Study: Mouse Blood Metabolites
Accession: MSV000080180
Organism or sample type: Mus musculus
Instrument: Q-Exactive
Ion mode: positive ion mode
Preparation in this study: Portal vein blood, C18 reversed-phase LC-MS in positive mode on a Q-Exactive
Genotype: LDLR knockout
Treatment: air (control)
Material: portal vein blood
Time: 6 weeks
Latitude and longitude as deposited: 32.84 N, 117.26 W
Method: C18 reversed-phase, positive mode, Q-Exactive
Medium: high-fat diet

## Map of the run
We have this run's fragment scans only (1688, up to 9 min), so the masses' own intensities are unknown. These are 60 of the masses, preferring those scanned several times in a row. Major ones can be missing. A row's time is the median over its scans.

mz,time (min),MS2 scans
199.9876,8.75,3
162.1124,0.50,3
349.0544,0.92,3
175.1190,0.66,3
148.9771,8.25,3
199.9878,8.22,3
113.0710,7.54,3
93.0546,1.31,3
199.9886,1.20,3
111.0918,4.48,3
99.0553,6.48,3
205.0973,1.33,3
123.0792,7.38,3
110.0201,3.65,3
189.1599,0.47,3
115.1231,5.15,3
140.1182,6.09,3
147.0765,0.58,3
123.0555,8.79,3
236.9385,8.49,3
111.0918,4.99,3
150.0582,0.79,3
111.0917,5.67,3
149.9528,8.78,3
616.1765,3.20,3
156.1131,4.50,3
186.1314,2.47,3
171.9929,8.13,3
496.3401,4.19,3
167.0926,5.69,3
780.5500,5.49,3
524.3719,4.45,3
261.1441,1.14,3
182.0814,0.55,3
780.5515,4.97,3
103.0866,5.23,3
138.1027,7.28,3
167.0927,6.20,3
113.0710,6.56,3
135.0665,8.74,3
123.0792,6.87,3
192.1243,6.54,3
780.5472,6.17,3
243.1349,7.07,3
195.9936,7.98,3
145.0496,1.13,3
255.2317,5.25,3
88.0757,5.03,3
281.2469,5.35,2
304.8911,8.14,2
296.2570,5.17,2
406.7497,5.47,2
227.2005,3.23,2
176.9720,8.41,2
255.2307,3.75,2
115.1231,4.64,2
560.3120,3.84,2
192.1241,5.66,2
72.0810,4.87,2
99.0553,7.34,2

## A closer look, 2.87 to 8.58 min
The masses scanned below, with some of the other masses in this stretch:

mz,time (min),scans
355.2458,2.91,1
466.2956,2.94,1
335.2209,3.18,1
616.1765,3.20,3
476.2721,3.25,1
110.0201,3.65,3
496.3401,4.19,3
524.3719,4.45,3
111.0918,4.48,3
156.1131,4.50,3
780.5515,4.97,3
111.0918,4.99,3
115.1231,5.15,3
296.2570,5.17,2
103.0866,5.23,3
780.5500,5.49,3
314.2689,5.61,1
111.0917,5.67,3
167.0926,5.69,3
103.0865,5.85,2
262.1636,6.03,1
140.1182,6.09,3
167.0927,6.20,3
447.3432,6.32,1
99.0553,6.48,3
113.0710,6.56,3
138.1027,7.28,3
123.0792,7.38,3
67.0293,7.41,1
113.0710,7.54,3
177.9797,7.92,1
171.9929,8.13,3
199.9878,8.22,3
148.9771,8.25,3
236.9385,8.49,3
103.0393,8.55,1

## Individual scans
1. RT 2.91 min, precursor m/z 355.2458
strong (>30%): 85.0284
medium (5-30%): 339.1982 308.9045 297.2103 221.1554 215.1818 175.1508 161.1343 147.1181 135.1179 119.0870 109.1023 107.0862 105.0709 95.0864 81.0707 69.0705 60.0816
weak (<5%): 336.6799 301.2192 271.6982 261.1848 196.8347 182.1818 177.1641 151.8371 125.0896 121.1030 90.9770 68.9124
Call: By mass alone: 107.0862 C8H11+, 105.0709 C8H9+, 95.0864 C7H11+, 85.0284 C4H5O2+, 81.0707 C6H9+, 69.0705 C5H9+, 60.0816 C3H10N+. No formula scored well. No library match.

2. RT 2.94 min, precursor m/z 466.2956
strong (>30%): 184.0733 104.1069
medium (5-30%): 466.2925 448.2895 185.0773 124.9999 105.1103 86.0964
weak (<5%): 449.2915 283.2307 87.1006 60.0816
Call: Likely formula C22H44NO7P ([M+H]+, ion C22H45NO7P+). (p = 0.92). Likely class: Glycerophospholipids.
Fragment ions: 60.0816 C3H10N+; 86.0964 C5H12N+; 104.1069 C5H14NO+; 124.9999 C2H6O4P+; 184.0733 C5H15NO4P+; 466.2925 C22H45NO7P+ (precursor)

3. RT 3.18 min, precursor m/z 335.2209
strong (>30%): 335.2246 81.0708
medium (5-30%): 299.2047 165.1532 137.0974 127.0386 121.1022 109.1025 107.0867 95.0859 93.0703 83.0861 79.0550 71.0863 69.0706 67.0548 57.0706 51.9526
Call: Tentative formulas, best first: C20H31O4+, score 0.66. If right, neutral C20H30O4, [M+H]+. Under C20H31O4+: assigned ions: 127.0386 C6H7O3+, 95.0859 C7H11+, 93.0703 C7H9+, 83.0861 C6H11+, 81.0708 C6H9+, 79.0550 C6H7+, 71.0863 C5H11+, 69.0706 C5H9+, 67.0548 C5H7+, 57.0706 C4H9+. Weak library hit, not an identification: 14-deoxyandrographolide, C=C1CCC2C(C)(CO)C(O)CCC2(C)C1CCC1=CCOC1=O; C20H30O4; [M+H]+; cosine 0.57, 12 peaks.

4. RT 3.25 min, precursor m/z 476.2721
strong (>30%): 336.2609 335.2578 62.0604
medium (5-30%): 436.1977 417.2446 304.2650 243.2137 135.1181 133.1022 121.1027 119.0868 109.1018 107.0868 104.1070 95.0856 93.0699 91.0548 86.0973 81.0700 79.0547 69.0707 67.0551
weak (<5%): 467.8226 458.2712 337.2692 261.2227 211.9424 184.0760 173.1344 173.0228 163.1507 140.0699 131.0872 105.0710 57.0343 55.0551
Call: By mass alone: 133.1022 C10H13+, 109.1018 C8H13+, 104.1070 C5H14NO+, 95.0856 C7H11+, 93.0699 C7H9+, 91.0548 C7H7+, 86.0973 C5H12N+, 81.0700 C6H9+, 79.0547 C6H7+, 69.0707 C5H9+, 67.0551 C5H7+, 62.0604 C2H8NO+. No formula scored well. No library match.

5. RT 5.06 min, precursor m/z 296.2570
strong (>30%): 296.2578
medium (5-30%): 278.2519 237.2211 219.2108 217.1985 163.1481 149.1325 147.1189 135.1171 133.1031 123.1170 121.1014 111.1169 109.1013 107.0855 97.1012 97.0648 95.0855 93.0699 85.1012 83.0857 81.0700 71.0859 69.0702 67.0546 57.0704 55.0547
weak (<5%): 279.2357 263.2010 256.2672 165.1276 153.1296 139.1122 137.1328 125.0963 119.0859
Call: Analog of FA 18:2;O; mass difference -0.9840, +HN -O. Ion C18H34NO2+, neutral C18H33NO2. Likely change: O replaced by NH (such as acid to amide). The formula is firmer than the structure.
Fragment ions: 55.0547 C4H7+; 57.0704 C4H9+; 67.0546 C5H7+; 69.0702 C5H9+; 71.0859 C5H11+; 81.0700 C6H9+; 83.0857 C6H11+; 85.1012 C6H13+; 93.0699 C7H9+; 95.0855 C7H11+; 97.0648 C6H9O+; 97.1012 C7H13+; 107.0855 C8H11+; 109.1013 C8H13+; 111.1169 C8H15+; 119.0859 C9H11+; 121.1014 C9H13+; 123.1170 C9H15+; 125.0963 C8H13O+; 135.1171 C10H15+; 137.1328 C10H17+; 139.1122 C9H15O+; 149.1325 C11H17+; 163.1481 C12H19+; 296.2578 C18H34NO2+ (precursor)

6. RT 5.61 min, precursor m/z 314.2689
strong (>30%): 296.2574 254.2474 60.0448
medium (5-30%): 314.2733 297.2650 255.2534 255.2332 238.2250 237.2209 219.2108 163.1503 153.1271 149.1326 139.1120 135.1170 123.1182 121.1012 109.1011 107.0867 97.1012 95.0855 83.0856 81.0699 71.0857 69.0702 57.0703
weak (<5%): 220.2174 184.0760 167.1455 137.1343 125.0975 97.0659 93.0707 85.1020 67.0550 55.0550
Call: Likely formula C18H35NO3 ([M+H]+, ion C18H36NO3+). (p = 0.93). Likely class: Fatty Acyls.
Fragment ions: 57.0703 C4H9+; 60.0448 C2H6NO+; 67.0550 C5H7+; 69.0702 C5H9+; 71.0857 C5H11+; 81.0699 C6H9+; 83.0856 C6H11+; 85.1020 C6H13+; 93.0707 C7H9+; 95.0855 C7H11+; 97.1012 C7H13+; 109.1011 C8H13+; 121.1012 C9H13+; 135.1170 C10H15+; 139.1120 C9H15O+; 149.1326 C11H17+; 153.1271 C10H17O+; 219.2108 C16H27+; 237.2209 C16H29O+ loss of C2H7NO2; 254.2474 C16H32NO+ loss of C2H4O2; 255.2332 C16H31O2+ loss of C2H5NO; 296.2574 C18H34NO2+ loss of H2O

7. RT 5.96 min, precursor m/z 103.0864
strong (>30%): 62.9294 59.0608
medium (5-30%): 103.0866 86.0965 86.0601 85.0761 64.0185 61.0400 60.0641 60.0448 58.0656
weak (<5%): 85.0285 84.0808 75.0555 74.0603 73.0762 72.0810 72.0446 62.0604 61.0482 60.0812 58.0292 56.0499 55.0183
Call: Likely formula C4H10N2O ([M+H]+, ion C4H11N2O+). (p = 0.80).
Fragment ions: 56.0499 C3H6N+ loss of CH5NO; 58.0656 C3H8N+ loss of CH3NO; 59.0608 C2H7N2+ loss of C2H4O; 60.0448 C2H6NO+ loss of C2H5N; 85.0761 C4H9N2+ loss of H2O; 86.0601 C4H8NO+ loss of NH3; 103.0866 C4H11N2O+ (precursor)

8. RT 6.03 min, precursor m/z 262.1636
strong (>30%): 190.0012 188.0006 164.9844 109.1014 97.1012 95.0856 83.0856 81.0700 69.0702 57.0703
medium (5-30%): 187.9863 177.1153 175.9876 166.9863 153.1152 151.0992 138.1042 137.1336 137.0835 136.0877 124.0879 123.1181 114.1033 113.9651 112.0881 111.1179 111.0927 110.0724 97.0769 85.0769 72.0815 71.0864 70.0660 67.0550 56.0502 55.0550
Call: By mass alone: 111.0927 C6H11N2+, 109.1014 C8H13+, 97.1012 C7H13+, 97.0769 C5H9N2+, 95.0856 C7H11+, 85.0769 C4H9N2+, 83.0856 C6H11+, 81.0700 C6H9+, 72.0815 C4H10N+, 71.0864 C5H11+, 70.0660 C4H8N+, 69.0702 C5H9+, 67.0550 C5H7+, 57.0703 C4H9+, 56.0502 C3H6N+, 55.0550 C4H7+. No formula scored well. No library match.

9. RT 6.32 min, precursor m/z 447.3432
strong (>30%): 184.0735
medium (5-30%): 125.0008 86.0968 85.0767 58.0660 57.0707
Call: By mass alone: 86.0968 C5H12N+, 85.0767 C4H9N2+, 58.0660 C3H8N+, 57.0707 C4H9+. No formula scored well. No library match.

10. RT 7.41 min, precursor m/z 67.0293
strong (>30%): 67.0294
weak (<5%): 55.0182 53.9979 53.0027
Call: Tentative composition C3H3N2+. May be an in-source fragment.

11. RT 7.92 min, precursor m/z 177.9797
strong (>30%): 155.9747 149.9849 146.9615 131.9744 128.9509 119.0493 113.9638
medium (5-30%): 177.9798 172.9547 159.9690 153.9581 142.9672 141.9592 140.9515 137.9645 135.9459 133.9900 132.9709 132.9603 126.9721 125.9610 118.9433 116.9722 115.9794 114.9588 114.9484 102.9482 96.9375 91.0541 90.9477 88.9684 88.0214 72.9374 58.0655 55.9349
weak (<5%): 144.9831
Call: Likely inorganic or metal-containing ion. (p = 0.80)

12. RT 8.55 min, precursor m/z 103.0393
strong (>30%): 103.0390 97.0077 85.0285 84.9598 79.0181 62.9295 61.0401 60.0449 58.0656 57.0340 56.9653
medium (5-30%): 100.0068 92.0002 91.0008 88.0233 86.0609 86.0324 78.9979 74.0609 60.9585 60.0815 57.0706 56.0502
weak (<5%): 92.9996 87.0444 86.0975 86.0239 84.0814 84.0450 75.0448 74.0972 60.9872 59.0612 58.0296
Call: Likely formula C4H6O3 ([M+H]+, ion C4H7O3+). Much of the strong signal is not assigned to this ion.

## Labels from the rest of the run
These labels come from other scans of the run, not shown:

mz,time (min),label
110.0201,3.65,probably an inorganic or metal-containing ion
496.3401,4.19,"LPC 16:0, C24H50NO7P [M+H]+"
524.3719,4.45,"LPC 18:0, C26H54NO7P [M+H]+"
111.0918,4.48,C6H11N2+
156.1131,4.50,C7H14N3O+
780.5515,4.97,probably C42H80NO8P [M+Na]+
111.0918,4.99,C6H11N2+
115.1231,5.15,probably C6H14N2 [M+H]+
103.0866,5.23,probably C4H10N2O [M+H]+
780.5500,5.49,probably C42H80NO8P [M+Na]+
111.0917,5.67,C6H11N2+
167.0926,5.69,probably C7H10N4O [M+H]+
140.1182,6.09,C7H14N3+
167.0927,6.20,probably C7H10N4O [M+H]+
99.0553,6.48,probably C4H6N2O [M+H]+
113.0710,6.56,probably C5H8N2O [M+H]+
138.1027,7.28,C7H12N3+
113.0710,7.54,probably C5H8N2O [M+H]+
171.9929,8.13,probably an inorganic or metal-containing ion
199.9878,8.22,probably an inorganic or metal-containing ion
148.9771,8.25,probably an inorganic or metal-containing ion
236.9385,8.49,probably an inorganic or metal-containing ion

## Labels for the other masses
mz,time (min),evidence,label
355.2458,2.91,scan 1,no label
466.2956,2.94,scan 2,probably C22H44NO7P [M+H]+
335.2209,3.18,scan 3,no label
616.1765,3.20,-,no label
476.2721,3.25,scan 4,no label
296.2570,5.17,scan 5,C18H34NO2+
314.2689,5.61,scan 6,probably C18H35NO3 [M+H]+
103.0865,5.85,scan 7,probably C4H10N2O [M+H]+
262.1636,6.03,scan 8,no label
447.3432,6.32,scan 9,no label
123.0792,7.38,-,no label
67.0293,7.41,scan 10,tentatively C3H3N2+
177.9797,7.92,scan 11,probably an inorganic or metal-containing ion
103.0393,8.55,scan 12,probably C4H6O3 [M+H]+ (the spectrum may be mixed)